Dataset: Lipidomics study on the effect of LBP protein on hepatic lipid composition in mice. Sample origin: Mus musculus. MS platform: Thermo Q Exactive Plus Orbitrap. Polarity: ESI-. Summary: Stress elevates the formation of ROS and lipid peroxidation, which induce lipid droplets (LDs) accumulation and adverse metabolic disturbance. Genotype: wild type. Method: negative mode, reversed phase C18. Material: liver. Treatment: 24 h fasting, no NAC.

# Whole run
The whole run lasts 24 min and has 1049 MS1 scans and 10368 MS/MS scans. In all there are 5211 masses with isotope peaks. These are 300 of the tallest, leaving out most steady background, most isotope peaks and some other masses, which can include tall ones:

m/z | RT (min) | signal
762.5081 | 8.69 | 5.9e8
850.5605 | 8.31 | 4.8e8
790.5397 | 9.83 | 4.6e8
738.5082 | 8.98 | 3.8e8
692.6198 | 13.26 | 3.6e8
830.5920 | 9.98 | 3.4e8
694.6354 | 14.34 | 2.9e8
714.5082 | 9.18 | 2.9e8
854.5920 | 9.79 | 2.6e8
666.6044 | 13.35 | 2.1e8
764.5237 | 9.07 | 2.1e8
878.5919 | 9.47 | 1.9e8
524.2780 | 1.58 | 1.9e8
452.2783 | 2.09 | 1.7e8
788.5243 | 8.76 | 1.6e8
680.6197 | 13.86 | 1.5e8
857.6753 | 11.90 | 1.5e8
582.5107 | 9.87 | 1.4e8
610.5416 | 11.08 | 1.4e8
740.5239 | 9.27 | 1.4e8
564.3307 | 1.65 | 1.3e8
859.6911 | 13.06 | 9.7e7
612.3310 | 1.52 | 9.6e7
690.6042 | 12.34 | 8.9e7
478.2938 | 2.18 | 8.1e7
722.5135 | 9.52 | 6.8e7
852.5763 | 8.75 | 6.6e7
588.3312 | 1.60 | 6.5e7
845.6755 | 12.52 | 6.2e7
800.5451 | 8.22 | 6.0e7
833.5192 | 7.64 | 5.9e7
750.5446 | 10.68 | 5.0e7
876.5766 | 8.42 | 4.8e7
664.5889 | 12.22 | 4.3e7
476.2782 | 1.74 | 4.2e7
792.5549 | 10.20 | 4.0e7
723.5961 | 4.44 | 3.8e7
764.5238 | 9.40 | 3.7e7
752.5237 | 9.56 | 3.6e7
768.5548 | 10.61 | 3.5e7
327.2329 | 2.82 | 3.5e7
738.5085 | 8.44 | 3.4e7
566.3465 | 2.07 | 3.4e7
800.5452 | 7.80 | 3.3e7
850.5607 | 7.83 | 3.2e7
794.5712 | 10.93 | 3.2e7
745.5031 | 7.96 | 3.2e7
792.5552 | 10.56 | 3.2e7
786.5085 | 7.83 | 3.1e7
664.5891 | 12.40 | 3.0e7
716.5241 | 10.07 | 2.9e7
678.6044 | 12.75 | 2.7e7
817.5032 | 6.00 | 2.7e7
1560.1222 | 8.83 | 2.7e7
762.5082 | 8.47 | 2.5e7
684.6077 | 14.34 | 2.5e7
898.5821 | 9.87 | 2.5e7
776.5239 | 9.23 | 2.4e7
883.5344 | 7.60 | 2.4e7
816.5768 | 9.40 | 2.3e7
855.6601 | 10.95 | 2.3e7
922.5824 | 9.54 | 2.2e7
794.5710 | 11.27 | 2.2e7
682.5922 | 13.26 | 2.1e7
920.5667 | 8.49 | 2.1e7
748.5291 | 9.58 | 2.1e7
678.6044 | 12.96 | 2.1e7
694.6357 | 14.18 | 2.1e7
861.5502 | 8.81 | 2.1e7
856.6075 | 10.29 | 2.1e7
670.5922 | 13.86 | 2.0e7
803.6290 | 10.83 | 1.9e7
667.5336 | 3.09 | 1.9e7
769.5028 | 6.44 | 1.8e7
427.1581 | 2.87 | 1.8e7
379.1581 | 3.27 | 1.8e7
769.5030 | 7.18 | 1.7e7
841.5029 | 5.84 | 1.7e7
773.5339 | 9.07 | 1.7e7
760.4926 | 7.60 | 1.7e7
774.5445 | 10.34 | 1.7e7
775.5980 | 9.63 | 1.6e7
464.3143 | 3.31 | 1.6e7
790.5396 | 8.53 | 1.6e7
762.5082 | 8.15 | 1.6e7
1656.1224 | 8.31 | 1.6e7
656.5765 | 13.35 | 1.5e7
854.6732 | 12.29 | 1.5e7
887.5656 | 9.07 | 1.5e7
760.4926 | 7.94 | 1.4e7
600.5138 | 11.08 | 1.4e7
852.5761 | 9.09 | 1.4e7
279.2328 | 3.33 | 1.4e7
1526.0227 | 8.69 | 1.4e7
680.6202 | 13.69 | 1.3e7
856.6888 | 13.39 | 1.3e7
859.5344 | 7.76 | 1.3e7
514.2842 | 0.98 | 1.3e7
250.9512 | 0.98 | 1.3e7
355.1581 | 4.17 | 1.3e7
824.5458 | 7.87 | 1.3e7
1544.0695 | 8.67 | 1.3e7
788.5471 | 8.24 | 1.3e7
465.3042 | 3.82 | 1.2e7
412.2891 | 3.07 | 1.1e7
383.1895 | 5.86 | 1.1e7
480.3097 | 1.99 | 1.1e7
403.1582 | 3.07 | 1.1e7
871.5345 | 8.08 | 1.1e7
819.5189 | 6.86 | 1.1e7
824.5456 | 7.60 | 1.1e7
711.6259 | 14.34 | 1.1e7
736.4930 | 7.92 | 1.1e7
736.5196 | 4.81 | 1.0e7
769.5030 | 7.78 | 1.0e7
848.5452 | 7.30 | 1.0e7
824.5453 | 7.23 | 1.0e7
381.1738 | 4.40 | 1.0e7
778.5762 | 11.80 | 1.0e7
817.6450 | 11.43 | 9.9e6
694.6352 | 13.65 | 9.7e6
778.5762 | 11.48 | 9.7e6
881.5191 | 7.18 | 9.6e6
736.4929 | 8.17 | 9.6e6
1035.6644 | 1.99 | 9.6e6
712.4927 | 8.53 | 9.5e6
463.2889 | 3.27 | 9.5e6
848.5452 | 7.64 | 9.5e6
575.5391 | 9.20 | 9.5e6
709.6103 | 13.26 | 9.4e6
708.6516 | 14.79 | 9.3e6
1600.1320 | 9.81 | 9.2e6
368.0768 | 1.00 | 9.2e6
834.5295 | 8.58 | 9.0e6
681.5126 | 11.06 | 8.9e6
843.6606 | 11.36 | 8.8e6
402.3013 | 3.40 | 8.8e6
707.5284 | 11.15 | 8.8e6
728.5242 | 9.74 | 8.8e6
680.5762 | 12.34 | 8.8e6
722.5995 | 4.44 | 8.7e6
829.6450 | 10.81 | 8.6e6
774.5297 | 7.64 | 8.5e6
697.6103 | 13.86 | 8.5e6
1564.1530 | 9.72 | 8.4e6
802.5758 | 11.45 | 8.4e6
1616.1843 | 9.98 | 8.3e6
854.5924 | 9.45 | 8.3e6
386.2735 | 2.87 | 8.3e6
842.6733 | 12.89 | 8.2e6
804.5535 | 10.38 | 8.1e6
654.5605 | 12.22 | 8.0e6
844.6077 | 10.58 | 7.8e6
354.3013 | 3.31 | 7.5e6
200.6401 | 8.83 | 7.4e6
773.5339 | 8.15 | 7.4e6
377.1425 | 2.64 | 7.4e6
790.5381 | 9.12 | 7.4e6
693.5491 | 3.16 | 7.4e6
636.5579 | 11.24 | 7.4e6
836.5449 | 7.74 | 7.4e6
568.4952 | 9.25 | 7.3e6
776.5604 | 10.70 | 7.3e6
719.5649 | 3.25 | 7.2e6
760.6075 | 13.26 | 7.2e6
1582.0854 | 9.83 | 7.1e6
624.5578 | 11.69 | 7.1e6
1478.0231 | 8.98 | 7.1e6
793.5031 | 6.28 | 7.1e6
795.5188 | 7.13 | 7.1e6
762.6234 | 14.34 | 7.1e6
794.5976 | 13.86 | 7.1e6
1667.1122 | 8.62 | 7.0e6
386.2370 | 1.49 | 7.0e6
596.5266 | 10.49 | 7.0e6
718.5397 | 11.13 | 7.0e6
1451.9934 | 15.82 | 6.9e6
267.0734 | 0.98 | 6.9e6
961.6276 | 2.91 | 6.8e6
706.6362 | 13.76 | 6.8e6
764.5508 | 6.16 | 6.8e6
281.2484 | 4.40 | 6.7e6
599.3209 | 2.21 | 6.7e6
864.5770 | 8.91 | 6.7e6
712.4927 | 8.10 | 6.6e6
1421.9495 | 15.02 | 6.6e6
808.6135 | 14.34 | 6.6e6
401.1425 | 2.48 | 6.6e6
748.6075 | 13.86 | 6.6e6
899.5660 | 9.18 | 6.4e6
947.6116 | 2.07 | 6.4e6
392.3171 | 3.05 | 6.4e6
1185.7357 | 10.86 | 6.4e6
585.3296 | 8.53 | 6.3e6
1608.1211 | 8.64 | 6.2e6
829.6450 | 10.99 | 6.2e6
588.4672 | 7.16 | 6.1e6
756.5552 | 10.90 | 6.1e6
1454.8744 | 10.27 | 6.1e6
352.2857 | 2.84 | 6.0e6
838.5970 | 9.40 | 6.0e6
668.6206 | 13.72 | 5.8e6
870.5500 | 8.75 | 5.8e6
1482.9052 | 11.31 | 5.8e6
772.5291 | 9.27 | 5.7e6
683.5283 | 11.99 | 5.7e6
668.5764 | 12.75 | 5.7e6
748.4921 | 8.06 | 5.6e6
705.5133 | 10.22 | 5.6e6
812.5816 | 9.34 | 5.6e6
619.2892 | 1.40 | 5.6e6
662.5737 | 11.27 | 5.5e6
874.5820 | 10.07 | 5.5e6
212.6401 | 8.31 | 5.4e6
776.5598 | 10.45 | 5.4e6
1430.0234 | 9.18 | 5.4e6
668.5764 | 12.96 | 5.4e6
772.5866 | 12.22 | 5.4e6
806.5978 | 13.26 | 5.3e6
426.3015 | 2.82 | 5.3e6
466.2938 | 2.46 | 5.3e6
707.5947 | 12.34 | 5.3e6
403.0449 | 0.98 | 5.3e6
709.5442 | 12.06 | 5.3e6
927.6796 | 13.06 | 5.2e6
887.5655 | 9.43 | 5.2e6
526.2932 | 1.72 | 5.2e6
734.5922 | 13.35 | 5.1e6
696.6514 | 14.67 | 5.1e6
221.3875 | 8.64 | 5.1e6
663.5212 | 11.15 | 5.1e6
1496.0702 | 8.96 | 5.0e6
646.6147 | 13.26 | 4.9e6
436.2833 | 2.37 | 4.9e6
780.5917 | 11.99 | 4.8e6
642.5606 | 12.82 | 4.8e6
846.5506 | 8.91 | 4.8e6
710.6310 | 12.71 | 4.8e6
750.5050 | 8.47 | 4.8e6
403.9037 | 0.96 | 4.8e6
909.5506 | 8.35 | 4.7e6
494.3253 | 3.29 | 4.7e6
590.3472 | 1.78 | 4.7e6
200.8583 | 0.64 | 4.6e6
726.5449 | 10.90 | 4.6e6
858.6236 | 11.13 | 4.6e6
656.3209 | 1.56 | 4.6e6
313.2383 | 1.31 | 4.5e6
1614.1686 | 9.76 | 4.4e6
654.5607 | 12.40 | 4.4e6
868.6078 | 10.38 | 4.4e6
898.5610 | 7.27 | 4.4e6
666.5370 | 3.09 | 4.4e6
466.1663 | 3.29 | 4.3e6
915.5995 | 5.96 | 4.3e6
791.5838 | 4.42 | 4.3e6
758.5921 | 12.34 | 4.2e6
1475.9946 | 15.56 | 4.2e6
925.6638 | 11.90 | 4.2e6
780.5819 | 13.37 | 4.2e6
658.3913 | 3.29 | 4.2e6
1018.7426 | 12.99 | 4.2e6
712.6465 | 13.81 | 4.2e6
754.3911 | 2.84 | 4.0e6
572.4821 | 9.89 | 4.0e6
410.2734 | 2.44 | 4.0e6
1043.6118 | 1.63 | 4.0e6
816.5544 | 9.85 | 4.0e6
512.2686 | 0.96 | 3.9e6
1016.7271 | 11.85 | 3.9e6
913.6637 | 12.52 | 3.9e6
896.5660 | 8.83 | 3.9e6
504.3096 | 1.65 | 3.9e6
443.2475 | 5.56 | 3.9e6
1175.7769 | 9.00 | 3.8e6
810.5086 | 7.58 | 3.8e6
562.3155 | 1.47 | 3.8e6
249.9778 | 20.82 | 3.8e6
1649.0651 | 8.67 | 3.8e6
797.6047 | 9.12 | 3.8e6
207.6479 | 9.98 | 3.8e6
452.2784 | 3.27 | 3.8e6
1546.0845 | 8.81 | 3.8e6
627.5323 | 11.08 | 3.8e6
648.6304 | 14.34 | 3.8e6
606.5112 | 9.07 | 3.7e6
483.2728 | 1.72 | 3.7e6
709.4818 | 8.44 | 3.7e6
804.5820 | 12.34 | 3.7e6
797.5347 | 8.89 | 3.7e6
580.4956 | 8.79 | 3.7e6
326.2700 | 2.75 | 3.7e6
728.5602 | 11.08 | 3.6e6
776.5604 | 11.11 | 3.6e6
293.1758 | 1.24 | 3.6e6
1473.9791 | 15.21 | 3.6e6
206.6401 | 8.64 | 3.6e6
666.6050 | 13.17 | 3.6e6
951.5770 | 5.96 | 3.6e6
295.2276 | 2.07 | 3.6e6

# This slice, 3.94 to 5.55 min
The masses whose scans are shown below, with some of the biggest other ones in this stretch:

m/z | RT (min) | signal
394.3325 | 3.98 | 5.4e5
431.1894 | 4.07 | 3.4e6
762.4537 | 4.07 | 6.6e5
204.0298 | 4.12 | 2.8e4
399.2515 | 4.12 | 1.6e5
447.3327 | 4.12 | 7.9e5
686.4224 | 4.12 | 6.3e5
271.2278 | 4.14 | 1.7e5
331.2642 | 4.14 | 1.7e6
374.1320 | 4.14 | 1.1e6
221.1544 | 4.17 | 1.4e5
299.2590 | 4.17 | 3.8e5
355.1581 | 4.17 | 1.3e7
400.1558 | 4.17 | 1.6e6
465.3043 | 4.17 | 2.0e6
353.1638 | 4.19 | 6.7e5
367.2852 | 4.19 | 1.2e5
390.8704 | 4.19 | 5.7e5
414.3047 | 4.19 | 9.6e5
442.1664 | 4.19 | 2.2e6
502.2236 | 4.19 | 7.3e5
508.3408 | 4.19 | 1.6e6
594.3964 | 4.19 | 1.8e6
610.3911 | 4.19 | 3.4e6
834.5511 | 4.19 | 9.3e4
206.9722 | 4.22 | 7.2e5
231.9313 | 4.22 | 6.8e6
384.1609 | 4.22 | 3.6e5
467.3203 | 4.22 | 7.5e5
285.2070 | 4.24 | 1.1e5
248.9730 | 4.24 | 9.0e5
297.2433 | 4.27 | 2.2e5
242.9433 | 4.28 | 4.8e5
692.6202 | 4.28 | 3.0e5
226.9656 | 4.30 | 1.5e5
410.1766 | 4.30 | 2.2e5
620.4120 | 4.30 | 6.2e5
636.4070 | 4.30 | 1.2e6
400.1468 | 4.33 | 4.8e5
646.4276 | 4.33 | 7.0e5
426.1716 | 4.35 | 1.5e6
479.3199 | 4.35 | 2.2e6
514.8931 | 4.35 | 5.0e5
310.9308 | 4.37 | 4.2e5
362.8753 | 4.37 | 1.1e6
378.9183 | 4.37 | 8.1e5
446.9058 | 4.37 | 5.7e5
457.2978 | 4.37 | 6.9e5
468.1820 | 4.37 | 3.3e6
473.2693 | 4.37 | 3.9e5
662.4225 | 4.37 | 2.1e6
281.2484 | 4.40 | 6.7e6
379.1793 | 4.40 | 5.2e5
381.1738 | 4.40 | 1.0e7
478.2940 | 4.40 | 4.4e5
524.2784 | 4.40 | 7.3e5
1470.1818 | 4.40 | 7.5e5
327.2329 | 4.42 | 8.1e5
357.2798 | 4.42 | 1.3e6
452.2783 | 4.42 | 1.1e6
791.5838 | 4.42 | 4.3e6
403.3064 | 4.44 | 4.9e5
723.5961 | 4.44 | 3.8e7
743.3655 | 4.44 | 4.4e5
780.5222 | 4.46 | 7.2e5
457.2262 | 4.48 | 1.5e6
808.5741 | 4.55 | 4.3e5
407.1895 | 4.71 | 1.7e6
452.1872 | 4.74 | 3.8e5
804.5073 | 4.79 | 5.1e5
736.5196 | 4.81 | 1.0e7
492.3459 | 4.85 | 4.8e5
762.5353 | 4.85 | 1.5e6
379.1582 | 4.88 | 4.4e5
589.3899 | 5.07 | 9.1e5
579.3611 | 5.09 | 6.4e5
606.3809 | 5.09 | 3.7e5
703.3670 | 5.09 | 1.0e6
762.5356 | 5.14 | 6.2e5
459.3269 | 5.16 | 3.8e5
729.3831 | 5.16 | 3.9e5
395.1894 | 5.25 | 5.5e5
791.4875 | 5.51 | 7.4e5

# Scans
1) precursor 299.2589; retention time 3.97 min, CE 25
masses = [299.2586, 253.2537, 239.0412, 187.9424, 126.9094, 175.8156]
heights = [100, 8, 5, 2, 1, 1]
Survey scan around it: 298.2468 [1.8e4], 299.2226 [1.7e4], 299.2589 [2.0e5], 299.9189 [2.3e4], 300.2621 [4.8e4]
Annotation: Composition C18H35O3-; not identified further.

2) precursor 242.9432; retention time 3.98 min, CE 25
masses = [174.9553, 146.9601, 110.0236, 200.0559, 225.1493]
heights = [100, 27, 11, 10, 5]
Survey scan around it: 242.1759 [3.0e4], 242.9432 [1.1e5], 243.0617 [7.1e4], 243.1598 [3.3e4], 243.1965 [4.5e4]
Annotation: Reads as inorganic or metal-containing ion. Confidence 0.80. The spectrum may be mixed.

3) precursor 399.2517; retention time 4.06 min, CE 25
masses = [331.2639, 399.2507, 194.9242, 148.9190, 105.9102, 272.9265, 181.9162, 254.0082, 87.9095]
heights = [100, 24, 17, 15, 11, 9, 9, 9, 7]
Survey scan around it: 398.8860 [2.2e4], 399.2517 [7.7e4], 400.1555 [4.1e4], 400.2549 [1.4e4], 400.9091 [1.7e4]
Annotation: Tentatively the lipid FA 22:4 (C22H36O2, [M-H+HCOONa]-). This ion alone may not settle the call. Confidence 0.61.
Annotated peaks:
  399.2507 = precursor
  331.2639 = C22H35O2- (CHNaO2 lost)

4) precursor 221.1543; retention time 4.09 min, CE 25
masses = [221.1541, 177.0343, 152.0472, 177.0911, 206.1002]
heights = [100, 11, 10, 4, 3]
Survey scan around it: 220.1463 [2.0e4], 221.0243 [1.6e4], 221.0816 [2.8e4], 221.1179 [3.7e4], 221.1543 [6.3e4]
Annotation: Composition C14H21O2-; not identified further. Possibly formed in the source. The spectrum may be mixed.

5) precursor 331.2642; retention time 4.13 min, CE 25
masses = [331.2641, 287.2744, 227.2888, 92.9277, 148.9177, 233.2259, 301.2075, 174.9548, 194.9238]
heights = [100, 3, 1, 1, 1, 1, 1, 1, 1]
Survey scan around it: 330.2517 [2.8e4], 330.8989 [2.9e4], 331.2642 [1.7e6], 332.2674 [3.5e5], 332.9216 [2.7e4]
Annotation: Comes out with scan 3, and the two masses fit one molecule, C22H36O2, as [M-H+HCOONa]- there and [M-H]- here. The ion is then C22H35O2-.

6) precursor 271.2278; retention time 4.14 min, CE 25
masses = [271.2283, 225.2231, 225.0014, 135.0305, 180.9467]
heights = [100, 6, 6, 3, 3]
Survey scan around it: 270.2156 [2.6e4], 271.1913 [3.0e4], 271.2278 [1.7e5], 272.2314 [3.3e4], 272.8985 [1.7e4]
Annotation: Composition C16H31O3-; not identified further.

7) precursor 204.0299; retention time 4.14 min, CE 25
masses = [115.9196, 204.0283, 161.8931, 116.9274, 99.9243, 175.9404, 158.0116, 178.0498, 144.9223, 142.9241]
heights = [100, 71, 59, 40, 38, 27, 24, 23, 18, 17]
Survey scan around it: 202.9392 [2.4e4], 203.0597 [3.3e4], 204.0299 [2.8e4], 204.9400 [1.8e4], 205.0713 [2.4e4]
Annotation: Reads as inorganic or metal-containing ion. Confidence 0.65.

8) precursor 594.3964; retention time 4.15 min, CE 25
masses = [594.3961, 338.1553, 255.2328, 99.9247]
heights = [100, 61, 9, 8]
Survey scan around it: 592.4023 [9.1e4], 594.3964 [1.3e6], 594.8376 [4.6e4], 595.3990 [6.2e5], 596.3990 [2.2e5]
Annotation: Ranked ion formulas (unconfirmed): C40H52NO3-, score 0.43.

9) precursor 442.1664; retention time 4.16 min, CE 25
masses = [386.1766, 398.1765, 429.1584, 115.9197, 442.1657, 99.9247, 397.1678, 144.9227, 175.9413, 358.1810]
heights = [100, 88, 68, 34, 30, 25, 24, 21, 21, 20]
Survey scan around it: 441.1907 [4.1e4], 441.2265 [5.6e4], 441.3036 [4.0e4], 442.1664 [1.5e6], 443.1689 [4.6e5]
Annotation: Likely iron adduct ion: FeC17H37NO6Cl-. Confidence 0.51.

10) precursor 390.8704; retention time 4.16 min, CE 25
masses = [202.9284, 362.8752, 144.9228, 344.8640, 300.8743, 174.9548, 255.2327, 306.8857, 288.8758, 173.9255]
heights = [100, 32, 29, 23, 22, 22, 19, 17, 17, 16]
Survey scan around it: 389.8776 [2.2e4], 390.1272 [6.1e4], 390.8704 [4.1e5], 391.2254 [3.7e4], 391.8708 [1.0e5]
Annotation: Reads as inorganic or metal-containing ion. Confidence 0.80.

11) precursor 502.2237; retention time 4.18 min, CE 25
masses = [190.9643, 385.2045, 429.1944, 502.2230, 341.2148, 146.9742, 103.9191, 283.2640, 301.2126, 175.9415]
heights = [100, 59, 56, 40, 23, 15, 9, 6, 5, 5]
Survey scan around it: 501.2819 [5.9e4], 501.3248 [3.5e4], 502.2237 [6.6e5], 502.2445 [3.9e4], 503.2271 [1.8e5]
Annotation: Ranked ion formulas (unconfirmed): C22H36N3O8S-, score 0.18.

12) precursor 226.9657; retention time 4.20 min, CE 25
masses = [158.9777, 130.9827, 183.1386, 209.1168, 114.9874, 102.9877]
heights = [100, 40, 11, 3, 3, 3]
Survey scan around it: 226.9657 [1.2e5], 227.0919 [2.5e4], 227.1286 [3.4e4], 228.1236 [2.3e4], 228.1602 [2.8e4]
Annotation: Reads as inorganic or metal-containing ion. Confidence 0.80.

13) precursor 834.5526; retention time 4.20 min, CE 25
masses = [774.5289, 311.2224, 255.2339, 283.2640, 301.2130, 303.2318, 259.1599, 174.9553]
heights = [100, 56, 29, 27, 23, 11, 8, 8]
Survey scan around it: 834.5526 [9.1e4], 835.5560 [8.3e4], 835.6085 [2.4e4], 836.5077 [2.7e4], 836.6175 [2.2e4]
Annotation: Likely the lipid PC 34:2;O2 (C42H80NO10P, [M+HCOO]-). Confidence 0.85.
Annotated peaks:
  774.5289 = C41H77NO10P- (C2H4O2 lost)
  311.2224 = C18H31O4-
  303.2318 = C20H31O2-
  283.2640 = C18H35O2-

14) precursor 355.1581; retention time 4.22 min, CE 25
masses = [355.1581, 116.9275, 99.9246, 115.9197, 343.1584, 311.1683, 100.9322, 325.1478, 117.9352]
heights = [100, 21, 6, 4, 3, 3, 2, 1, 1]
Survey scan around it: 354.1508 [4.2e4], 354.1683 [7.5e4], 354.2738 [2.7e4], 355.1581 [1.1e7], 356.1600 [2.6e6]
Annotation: Likely iron adduct ion: FeC17H31O4-. Confidence 0.54.

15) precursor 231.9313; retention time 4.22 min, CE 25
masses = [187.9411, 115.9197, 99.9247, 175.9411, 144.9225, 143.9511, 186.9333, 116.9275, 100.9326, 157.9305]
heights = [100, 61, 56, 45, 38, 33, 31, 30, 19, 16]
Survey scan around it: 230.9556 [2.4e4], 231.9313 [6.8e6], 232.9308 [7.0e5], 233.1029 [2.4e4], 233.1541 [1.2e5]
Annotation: Reads as inorganic or metal-containing ion. Confidence 0.80.

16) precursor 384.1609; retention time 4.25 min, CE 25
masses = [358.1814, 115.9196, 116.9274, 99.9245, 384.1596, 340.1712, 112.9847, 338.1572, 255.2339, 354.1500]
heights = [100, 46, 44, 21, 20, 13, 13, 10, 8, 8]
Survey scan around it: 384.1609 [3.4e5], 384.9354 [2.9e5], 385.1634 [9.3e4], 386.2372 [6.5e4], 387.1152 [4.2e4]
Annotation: Likely iron adduct ion: FeC18H32O5-. Confidence 0.64.

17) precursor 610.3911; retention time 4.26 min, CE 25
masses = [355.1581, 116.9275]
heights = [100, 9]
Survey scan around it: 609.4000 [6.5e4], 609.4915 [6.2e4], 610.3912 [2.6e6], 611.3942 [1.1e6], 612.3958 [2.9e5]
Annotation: Ranked ion formulas (unconfirmed): C40H52NO4-, score 0.54. If right, neutral C40H53NO4, [M-H]-.

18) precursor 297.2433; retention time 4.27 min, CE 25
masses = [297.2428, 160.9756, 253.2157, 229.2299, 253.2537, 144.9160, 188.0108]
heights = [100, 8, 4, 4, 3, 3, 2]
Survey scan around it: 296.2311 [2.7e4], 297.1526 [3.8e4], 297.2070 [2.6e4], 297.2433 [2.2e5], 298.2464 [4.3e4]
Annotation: Ion formula probably C18H33O3-. This scan alone may not settle the call.

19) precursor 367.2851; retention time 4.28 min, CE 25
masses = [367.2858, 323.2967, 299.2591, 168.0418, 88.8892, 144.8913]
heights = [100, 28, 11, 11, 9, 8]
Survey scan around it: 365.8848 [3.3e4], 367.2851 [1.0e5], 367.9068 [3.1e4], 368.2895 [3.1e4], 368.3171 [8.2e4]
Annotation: Likely formula C22H40O4 ([M-H]-, ion C22H39O4-).

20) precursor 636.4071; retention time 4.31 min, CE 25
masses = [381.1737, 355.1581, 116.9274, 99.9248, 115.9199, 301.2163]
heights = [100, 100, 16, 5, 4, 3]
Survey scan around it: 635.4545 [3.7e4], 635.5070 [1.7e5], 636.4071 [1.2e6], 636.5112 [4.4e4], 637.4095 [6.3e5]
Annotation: Ranked ion formulas (unconfirmed): C42H54NO4-, score 0.49.

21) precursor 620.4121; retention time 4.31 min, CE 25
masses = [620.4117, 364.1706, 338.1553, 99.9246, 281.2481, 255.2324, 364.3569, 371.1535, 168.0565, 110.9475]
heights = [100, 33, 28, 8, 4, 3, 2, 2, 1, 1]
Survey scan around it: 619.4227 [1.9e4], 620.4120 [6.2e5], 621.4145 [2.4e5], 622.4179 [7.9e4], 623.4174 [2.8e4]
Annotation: Ranked ion formulas (unconfirmed): C42H54NO3-, score 0.65. If right, neutral C42H55NO3, [M-H]-. Under C42H54NO3-: assigned product ions: 364.1706 C26H22NO-, 338.1553 C24H20NO-, 281.2481 C18H33O2-, 255.2324 C16H31O2-.

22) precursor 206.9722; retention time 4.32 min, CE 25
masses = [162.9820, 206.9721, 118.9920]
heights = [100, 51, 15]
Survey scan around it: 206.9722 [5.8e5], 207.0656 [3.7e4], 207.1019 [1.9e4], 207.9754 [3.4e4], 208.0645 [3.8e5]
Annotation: Reads as inorganic or metal-containing ion. This scan alone may not settle the call. Confidence 0.78.

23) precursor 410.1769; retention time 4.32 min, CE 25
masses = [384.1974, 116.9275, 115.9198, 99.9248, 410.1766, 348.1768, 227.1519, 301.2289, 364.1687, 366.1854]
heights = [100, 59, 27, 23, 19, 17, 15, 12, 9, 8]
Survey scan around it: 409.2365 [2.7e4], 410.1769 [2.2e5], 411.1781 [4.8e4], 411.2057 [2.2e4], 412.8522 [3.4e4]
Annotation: Likely iron adduct ion: FeC17H37NO4Cl-. Confidence 0.70.

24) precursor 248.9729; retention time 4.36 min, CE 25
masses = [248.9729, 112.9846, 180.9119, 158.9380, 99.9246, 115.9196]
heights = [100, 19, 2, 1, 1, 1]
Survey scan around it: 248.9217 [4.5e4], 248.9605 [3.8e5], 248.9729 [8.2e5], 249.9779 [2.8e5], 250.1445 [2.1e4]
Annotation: Reads as inorganic or metal-containing ion. This scan alone may not settle the call. Confidence 0.78.

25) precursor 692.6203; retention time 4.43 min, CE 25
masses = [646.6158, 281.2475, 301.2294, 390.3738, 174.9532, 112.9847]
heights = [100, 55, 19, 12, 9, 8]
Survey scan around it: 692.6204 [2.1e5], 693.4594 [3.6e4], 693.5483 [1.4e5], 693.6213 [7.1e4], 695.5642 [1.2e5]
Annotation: Composition C43H82NO5-; not identified further.

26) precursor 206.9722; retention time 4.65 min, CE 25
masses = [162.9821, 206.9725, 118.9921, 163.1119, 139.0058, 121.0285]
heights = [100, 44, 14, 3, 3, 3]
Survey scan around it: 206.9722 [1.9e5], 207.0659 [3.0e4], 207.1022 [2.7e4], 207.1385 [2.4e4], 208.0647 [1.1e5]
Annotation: Reads as inorganic or metal-containing ion. This scan alone may not settle the call. Confidence 0.78.

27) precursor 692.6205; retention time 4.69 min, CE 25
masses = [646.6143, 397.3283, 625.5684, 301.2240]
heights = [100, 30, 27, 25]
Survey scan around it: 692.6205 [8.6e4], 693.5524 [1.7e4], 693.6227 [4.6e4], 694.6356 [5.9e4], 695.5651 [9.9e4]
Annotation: Composition C43H82NO5-; not identified further. Confidence 0.94. Class: Sphingolipids.
Annotated peaks:
  646.6143 = C42H80NO3- (CH2O2 lost)

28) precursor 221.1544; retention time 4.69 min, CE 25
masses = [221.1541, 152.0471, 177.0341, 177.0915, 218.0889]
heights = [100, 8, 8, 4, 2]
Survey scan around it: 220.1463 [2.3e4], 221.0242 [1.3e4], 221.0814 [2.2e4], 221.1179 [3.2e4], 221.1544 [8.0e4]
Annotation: Composition C14H21O2-; not identified further. Possibly formed in the source.

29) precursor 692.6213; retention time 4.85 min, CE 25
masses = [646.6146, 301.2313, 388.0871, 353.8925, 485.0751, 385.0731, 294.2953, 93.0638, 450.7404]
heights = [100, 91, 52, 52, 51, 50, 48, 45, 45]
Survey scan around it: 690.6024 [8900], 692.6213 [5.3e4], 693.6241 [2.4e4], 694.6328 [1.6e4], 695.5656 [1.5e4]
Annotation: Ion formula probably C43H82NO5-. Some main peaks are unassigned, so the spectrum may be mixed.

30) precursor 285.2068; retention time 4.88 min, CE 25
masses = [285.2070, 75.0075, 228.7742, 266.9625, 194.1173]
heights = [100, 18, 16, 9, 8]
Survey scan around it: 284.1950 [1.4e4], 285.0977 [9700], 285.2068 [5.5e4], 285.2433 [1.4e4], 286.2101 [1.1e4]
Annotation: Composition C16H29O4-; not identified further. This scan alone may not settle the call.

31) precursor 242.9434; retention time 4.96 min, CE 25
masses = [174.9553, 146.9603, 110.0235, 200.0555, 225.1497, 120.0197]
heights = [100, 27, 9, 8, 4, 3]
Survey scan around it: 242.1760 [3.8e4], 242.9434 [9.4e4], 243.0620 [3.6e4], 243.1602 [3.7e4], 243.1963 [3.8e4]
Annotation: Reads as inorganic or metal-containing ion. Confidence 0.80. The spectrum may be mixed.

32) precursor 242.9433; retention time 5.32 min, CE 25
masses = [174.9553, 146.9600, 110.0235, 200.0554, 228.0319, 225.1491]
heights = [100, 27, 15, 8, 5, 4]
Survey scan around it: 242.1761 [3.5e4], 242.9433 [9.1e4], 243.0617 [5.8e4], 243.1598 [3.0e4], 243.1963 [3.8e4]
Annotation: Reads as inorganic or metal-containing ion. This scan alone may not settle the call. Confidence 0.78. The spectrum may be mixed.

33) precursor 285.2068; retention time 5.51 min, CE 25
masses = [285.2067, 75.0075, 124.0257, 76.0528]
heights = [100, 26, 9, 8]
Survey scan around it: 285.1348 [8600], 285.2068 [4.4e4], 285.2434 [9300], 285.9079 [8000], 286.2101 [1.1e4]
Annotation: Ion formula probably C16H29O4-.

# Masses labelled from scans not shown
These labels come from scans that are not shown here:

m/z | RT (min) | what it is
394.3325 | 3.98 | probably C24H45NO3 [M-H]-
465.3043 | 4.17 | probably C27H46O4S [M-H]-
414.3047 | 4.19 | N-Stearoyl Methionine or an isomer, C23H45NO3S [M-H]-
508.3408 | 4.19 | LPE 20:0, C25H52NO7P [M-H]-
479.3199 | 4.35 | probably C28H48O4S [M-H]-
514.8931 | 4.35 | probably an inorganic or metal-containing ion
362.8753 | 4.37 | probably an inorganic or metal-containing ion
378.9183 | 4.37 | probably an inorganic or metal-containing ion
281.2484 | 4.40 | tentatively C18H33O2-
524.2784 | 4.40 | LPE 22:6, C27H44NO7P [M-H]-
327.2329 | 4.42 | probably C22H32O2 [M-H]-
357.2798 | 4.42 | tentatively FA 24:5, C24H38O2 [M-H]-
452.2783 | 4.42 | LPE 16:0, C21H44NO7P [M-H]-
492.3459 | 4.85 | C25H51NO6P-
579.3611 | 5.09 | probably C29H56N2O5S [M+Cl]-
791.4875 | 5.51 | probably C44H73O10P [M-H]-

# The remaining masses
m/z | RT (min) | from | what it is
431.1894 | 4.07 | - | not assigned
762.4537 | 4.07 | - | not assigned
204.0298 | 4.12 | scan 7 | probably an inorganic or metal-containing ion
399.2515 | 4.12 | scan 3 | tentatively FA 22:4, C22H36O2 [M-H+HCOONa]-
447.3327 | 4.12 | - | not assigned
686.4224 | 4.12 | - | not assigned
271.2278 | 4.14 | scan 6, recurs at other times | probably C16H31O3- (perhaps background, or a peak's tail)
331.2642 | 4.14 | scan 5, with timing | probably [M-H]- of the molecule that gives 399.2515 (tentatively FA 22:4)
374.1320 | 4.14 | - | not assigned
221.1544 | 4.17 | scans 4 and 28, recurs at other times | probably C14H21O2- (the spectrum may be mixed) (perhaps background, or a peak's tail)
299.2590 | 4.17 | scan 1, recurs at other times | probably C18H35O3- (perhaps background, or a peak's tail)
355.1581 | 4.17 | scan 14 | probably an iron adduct ion
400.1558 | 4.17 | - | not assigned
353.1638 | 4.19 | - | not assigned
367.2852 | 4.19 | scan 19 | probably C22H40O4 [M-H]-
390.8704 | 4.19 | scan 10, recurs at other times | probably an inorganic or metal-containing ion (perhaps background, or a peak's tail)
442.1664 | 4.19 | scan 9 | probably an iron adduct ion
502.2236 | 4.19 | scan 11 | not assigned
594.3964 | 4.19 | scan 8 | not assigned
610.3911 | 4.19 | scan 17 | not assigned
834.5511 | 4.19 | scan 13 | likely PC 34:2;O2, C42H80NO10P [M+HCOO]-
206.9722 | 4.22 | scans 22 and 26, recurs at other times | probably an inorganic or metal-containing ion (perhaps background, or a peak's tail)
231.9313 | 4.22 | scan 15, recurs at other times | probably an inorganic or metal-containing ion (perhaps background, or a peak's tail)
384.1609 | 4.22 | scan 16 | probably an iron adduct ion
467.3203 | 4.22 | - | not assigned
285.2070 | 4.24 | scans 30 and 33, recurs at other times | probably C16H29O4- (perhaps background, or a peak's tail)
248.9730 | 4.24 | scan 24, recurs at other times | probably an inorganic or metal-containing ion (perhaps background, or a peak's tail)
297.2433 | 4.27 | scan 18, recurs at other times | tentatively C18H33O3- (perhaps background, or a peak's tail)
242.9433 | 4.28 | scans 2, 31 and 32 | probably an inorganic or metal-containing ion
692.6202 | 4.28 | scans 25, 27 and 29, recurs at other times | probably C43H82NO5- (perhaps background, or a peak's tail)
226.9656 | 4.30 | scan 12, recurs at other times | probably an inorganic or metal-containing ion (perhaps background, or a peak's tail)
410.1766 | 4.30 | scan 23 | probably an iron adduct ion
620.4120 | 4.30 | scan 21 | not assigned
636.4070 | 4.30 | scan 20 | not assigned
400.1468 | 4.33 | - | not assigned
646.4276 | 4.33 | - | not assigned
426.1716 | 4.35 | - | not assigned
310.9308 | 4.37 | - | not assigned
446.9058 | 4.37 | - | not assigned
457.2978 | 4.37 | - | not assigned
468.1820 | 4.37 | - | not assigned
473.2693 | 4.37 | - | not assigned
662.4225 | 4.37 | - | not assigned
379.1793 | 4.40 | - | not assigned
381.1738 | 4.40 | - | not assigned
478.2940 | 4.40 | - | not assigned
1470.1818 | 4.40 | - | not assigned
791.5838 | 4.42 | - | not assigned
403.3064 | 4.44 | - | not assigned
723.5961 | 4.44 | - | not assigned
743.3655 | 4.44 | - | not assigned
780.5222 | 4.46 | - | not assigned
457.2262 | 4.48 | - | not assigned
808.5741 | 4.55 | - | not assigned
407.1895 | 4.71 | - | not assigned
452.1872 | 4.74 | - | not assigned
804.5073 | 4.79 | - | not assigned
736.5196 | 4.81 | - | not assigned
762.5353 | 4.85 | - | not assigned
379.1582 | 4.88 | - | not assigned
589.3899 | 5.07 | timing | probably [M+HCOO]- of the molecule that gives 579.3611 (C29H56N2O5S)
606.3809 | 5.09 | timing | probably [M+NO3]- of the molecule that gives 579.3611 (C29H56N2O5S)
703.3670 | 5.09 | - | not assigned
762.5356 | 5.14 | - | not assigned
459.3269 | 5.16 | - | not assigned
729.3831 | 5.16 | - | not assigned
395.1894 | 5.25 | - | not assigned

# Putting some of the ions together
- At 4.12 min, 2 masses probably come from one molecule, tentatively FA 22:4 (C22H36O2): 399.2515 [M-H+HCOONa]- and 331.2642 [M-H]-.
- At 5.09 min, 3 masses probably come from one molecule, C29H56N2O5S: 579.3611 [M+Cl]-, 589.3899 [M+HCOO]- and 606.3809 [M+NO3]-.